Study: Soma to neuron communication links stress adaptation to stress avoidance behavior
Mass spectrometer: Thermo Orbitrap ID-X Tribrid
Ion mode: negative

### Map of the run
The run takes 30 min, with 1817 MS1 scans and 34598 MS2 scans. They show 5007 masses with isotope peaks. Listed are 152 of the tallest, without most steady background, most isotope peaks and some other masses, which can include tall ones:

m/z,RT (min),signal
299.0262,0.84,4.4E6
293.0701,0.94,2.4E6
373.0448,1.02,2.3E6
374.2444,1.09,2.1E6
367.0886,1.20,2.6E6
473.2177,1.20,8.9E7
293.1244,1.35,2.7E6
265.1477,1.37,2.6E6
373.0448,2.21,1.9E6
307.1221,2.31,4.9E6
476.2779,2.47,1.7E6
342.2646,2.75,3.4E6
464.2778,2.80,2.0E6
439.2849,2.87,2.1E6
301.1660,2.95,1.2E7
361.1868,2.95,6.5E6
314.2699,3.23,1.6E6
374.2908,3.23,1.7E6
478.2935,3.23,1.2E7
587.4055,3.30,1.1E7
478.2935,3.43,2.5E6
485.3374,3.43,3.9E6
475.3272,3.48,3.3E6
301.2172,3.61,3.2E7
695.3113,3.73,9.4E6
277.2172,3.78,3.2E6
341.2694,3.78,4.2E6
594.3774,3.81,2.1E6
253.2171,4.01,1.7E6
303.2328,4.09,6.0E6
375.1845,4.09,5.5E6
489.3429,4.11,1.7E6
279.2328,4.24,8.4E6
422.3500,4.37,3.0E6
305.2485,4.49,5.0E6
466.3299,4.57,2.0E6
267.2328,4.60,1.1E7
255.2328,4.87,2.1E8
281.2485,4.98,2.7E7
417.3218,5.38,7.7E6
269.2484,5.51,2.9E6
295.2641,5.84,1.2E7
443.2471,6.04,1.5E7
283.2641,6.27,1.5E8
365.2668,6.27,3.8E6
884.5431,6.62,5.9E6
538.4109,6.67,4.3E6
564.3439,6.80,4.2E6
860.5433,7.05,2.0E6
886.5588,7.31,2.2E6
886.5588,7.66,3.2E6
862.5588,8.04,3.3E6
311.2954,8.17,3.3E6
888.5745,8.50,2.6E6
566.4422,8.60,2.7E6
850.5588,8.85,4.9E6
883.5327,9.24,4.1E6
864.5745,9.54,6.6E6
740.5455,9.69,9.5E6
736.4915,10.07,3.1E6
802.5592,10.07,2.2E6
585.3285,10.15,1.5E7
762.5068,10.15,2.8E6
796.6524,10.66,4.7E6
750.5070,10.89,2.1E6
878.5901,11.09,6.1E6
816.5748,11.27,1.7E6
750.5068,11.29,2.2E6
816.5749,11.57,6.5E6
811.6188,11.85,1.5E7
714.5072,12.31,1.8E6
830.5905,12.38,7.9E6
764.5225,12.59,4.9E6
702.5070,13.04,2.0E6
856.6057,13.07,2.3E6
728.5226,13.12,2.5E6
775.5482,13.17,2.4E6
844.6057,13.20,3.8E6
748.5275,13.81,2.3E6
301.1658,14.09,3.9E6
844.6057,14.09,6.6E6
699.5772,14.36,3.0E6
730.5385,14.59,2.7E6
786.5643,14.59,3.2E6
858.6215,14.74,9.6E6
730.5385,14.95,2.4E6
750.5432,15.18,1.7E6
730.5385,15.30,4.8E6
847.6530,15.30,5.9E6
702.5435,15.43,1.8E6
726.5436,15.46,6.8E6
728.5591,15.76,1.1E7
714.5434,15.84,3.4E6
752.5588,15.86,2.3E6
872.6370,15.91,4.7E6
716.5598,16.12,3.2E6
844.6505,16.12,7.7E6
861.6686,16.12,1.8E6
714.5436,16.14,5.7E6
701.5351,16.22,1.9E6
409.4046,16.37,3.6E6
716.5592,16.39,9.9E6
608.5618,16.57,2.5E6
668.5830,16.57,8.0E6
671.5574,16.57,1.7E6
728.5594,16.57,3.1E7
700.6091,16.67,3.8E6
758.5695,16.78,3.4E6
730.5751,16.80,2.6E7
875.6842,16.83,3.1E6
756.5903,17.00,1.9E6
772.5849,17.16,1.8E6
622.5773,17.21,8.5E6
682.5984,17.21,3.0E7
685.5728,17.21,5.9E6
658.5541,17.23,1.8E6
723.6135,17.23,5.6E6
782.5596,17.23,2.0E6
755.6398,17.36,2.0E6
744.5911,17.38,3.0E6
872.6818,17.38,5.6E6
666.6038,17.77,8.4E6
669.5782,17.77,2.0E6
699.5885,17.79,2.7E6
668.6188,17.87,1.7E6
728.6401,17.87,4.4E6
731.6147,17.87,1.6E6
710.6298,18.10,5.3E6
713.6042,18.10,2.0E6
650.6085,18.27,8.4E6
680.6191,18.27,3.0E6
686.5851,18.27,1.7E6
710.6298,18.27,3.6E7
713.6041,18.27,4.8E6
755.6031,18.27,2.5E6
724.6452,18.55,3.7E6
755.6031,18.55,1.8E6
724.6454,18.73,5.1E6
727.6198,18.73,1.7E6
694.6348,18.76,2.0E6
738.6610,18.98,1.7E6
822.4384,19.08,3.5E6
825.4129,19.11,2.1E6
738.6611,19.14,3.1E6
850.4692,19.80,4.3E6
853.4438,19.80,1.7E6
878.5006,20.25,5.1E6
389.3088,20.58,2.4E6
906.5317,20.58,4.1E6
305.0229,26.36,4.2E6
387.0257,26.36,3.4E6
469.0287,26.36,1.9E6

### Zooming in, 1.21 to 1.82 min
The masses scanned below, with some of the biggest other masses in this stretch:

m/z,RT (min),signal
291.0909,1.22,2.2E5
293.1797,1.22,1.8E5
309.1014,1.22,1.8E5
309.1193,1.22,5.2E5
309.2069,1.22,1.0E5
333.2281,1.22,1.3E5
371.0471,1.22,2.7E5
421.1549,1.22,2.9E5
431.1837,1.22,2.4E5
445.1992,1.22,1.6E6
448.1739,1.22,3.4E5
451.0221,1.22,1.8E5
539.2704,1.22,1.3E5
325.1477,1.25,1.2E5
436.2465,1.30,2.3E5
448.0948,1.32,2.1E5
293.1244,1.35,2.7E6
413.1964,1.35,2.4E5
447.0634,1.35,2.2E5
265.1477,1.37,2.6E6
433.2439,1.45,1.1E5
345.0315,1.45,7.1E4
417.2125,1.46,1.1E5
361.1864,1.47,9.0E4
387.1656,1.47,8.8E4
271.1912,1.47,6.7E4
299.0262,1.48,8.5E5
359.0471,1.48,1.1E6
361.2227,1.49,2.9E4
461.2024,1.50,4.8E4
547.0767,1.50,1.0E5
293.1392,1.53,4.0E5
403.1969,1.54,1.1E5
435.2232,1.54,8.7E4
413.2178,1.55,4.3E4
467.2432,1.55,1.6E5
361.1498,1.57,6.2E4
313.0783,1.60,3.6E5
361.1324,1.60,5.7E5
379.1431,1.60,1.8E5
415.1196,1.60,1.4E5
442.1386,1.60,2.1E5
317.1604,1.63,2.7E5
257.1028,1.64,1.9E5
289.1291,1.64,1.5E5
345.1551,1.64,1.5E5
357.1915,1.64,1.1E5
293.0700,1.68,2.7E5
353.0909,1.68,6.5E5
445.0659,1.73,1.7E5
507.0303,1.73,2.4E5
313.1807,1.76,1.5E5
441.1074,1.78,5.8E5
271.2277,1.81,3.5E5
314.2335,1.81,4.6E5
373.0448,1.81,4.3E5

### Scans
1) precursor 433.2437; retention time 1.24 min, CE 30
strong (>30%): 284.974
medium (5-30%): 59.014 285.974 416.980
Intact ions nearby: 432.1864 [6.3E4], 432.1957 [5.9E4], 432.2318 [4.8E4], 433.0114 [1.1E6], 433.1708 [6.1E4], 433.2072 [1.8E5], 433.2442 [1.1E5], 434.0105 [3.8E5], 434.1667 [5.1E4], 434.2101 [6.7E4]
Tentative composition C21H37O9-. This ion alone may not settle the call. Some main peaks are unassigned, so the spectrum may be mixed. The spectrum may be mixed.

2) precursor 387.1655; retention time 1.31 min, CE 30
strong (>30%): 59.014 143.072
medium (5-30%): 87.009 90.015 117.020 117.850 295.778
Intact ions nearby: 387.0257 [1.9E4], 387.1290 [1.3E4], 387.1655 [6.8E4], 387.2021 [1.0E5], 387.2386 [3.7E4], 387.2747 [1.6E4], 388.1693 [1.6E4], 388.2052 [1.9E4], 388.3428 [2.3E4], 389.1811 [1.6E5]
The ion is C18H27O9-. Estimated probability 0.99.
Fragment ions: 143.072 = C7H11O3-; 117.020 = C4H5O4-; 87.009 = C3H3O3-; 59.014 = C2H3O2-

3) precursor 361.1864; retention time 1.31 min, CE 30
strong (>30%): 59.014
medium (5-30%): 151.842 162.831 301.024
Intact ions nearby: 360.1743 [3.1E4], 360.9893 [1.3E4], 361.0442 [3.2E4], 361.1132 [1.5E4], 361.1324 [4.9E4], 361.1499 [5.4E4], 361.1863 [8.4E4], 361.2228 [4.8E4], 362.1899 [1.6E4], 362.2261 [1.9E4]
The ion is C17H29O8-. Estimated probability 0.93.
Fragment ions: 59.014 = C2H3O2-

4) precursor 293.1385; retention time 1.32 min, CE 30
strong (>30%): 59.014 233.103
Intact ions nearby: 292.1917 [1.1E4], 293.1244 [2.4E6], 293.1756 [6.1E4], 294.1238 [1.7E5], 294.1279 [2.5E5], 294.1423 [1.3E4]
Tentative composition C16H21O5-. Estimated probability 0.54. The spectrum may be mixed.
Fragment ions: 59.014 = C2H3O2-

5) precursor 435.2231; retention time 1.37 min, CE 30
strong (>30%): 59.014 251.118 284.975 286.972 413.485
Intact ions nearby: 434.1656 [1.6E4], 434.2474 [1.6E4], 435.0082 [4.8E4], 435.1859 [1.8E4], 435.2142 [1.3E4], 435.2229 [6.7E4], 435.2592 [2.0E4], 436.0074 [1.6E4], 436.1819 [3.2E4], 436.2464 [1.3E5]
Tentative composition C20H35O10-. A better scan would help confirm this. Some main peaks are unassigned, so the spectrum may be mixed. The spectrum may be mixed.

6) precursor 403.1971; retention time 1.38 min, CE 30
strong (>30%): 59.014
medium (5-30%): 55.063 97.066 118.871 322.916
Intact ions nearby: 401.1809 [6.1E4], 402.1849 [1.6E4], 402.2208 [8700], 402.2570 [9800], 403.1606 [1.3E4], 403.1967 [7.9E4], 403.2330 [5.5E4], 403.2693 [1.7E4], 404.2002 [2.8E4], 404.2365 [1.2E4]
Tentative composition C19H31O9-. Estimated probability 0.54. The spectrum may be mixed.
Fragment ions: 97.066 = C6H9O-; 59.014 = C2H3O2-

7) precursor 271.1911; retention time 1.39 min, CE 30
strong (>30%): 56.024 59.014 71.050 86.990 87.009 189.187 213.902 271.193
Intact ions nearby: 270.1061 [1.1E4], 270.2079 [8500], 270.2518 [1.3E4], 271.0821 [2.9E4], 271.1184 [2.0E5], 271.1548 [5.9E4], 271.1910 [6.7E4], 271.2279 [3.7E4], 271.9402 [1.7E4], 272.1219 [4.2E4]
Tentative composition C15H27O4-. Estimated probability 0.76. The spectrum may be mixed.
Fragment ions: 271.193 = C15H27O4- precursor; 87.009 = C3H3O3- (C12H24O lost); 71.050 = C4H7O-; 59.014 = C2H3O2-

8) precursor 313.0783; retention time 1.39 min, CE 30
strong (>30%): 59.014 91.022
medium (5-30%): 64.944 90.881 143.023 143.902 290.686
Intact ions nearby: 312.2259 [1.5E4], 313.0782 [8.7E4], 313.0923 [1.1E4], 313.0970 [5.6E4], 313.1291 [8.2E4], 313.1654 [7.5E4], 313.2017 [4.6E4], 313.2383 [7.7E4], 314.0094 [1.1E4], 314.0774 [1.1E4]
Candidate ion formulas, none certain: C11H21O6S2-, score 0.10. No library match. The spectrum may be mixed.

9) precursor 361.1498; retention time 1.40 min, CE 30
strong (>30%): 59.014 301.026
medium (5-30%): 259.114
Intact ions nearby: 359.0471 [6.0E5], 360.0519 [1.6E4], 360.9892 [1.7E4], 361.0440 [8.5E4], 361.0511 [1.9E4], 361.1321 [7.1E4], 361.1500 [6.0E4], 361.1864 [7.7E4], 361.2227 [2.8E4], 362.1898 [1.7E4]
Tentative composition C16H25O9-. Estimated probability 0.64. The spectrum may be mixed.
Fragment ions: 59.014 = C2H3O2-

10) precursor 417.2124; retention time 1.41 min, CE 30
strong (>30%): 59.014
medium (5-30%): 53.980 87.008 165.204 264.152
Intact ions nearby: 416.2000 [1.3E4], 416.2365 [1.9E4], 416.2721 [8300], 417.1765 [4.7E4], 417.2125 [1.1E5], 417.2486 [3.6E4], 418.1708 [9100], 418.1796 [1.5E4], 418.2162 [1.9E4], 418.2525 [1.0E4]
The ion is C20H33O9-. A better scan would help confirm this. Estimated probability 0.95.
Fragment ions: 264.152 = C19H20O-•; 87.008 = C3H3O3-; 59.014 = C2H3O2-

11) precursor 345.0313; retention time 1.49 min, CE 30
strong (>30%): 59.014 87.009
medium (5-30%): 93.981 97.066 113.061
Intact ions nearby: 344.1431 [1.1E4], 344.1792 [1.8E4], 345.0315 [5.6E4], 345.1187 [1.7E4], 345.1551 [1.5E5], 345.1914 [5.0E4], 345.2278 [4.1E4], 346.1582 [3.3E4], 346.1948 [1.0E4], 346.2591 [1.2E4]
Candidate ion formulas, none certain: C13H14ClN2O5S-, score 0.11. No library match. The spectrum may be mixed.

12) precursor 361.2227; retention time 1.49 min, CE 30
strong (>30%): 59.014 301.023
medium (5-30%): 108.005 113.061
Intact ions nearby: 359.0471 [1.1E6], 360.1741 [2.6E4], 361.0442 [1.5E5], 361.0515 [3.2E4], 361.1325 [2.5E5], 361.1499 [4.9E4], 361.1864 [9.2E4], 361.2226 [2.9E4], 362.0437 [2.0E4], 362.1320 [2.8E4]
The ion is C18H33O7-. Estimated probability 0.93.
Fragment ions: 113.061 = C6H9O2-; 59.014 = C2H3O2-

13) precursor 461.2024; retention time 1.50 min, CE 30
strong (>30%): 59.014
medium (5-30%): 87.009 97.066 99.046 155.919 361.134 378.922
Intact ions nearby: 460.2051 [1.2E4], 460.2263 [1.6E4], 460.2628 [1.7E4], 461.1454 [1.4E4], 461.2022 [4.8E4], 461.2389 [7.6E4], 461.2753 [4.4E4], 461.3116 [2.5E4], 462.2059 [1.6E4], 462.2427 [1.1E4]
The ion is C21H33O11-. Estimated probability 0.99.
Fragment ions: 99.046 = C5H7O2-; 97.066 = C6H9O-; 87.009 = C3H3O3-; 59.014 = C2H3O2-

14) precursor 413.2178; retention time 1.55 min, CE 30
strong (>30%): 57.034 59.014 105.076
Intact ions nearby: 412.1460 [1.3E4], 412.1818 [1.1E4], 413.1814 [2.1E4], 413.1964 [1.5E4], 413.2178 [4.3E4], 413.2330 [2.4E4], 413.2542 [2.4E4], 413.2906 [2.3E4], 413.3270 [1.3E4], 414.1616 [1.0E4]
The ion is C21H33O8-. Estimated probability 0.90.
Fragment ions: 59.014 = C2H3O2-; 57.034 = C3H5O-

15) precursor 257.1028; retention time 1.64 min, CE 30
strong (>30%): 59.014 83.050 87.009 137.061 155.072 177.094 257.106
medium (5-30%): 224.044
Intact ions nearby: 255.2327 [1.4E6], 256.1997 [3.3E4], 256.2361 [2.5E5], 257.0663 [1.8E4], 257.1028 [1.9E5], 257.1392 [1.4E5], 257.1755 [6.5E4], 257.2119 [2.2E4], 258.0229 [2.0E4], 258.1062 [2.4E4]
The ion is C12H17O6-. Estimated probability 0.99.
Fragment ions: 257.106 = C12H17O6- precursor; 155.072 = C8H11O3- (C4H6O3 lost); 137.061 = C8H9O2- (C4H8O4 lost); 87.009 = C3H3O3- (C9H14O3 lost); 83.050 = C5H7O- (C7H10O5 lost); 59.014 = C2H3O2- (C10H14O4 lost)

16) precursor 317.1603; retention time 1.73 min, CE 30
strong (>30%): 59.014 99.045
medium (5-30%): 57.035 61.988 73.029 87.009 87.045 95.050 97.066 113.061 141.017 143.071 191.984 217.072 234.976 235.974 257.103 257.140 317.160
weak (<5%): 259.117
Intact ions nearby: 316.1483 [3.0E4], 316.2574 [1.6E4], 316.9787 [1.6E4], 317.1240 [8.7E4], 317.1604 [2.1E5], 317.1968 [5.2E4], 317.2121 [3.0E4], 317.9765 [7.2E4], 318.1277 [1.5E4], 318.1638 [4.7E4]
Tentative composition C15H25O7-. Estimated probability 0.84.
Fragment ions: 317.160 = C15H25O7- precursor; 257.140 = C13H21O5- (C2H4O2 lost); 257.103 = C12H17O6- (C3H8O lost); 217.072 = C9H13O6- (C6H12O lost); 143.071 = C7H11O3- (C8H14O4 lost); 113.061 = C6H9O2-; 99.045 = C5H7O2-; 97.066 = C6H9O-; 95.050 = C6H7O-; 87.045 = C4H7O2-; 87.009 = C3H3O3-; 73.029 = C3H5O2-; 59.014 = C2H3O2-; 57.035 = C3H5O-

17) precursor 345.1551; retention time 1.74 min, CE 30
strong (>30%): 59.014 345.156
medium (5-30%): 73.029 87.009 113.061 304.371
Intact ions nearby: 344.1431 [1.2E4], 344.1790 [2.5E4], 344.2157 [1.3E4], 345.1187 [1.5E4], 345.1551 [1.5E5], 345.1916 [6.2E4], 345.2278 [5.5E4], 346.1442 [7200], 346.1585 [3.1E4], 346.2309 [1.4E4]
The ion is C16H25O8-. Estimated probability 0.98.
Fragment ions: 345.156 = C16H25O8- precursor; 113.061 = C6H9O2-; 87.009 = C3H3O3-; 73.029 = C3H5O2-; 59.014 = C2H3O2-

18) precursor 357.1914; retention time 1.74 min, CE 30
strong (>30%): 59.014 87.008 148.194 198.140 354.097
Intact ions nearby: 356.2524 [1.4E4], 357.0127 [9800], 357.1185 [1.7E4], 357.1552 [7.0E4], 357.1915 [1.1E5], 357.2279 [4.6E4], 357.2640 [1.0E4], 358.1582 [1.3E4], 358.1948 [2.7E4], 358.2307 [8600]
The ion is C18H29O7-. Estimated probability 0.94.
Fragment ions: 87.008 = C3H3O3-; 59.014 = C2H3O2-

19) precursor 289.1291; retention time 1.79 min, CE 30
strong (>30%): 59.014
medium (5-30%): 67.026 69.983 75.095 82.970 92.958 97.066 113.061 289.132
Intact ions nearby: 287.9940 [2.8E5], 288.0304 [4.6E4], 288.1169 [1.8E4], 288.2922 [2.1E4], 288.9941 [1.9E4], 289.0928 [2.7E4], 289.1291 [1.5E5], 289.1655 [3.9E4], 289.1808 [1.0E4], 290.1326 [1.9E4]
The ion is C13H21O7-. Estimated probability 0.99.
Fragment ions: 289.132 = C13H21O7- precursor; 113.061 = C6H9O2- (C7H12O5 lost); 97.066 = C6H9O- (C7H12O6 lost); 59.014 = C2H3O2-

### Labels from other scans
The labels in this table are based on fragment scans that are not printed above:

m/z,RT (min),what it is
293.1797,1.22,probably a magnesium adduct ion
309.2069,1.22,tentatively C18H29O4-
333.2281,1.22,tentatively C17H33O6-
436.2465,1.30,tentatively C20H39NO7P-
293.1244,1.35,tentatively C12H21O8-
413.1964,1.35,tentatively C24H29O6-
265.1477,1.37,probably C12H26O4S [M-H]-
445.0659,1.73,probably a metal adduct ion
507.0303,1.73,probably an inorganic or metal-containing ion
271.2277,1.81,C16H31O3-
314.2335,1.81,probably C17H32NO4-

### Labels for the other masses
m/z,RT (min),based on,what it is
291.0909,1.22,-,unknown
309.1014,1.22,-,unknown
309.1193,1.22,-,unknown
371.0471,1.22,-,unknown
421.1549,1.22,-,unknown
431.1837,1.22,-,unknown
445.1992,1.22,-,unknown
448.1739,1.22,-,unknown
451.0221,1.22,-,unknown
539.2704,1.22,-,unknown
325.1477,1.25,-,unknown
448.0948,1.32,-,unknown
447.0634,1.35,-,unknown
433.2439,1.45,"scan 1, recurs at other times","tentatively C21H37O9- (the spectrum may be mixed) (perhaps background, or a peak's tail)"
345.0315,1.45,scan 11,unknown
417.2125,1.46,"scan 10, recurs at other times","probably C20H33O9- (perhaps background, or a peak's tail)"
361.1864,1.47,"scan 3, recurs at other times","C17H29O8- (perhaps background, or a peak's tail)"
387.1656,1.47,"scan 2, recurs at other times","C18H27O9- (perhaps background, or a peak's tail)"
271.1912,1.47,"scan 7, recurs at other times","tentatively C15H27O4- (the spectrum may be mixed) (perhaps background, or a peak's tail)"
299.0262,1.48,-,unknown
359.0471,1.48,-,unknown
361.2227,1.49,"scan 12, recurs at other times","C18H33O7- (perhaps background, or a peak's tail)"
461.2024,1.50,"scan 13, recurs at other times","C21H33O11- (perhaps background, or a peak's tail)"
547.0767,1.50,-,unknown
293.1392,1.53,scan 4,tentatively C16H21O5- (the spectrum may be mixed)
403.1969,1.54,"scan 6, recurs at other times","tentatively C19H31O9- (the spectrum may be mixed) (perhaps background, or a peak's tail)"
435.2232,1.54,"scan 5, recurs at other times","tentatively C20H35O10- (the spectrum may be mixed) (perhaps background, or a peak's tail)"
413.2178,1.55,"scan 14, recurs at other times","C21H33O8- (perhaps background, or a peak's tail)"
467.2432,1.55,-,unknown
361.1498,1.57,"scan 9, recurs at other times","tentatively C16H25O9- (the spectrum may be mixed) (perhaps background, or a peak's tail)"
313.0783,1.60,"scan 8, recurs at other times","unknown (perhaps background, or a peak's tail)"
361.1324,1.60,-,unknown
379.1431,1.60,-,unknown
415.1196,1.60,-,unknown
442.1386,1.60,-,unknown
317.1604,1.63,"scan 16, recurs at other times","tentatively C15H25O7- (perhaps background, or a peak's tail)"
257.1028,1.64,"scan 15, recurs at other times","C12H17O6- (perhaps background, or a peak's tail)"
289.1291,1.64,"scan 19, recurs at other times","C13H21O7- (perhaps background, or a peak's tail)"
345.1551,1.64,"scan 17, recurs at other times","C16H25O8- (perhaps background, or a peak's tail)"
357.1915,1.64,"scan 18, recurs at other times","C18H29O7- (perhaps background, or a peak's tail)"
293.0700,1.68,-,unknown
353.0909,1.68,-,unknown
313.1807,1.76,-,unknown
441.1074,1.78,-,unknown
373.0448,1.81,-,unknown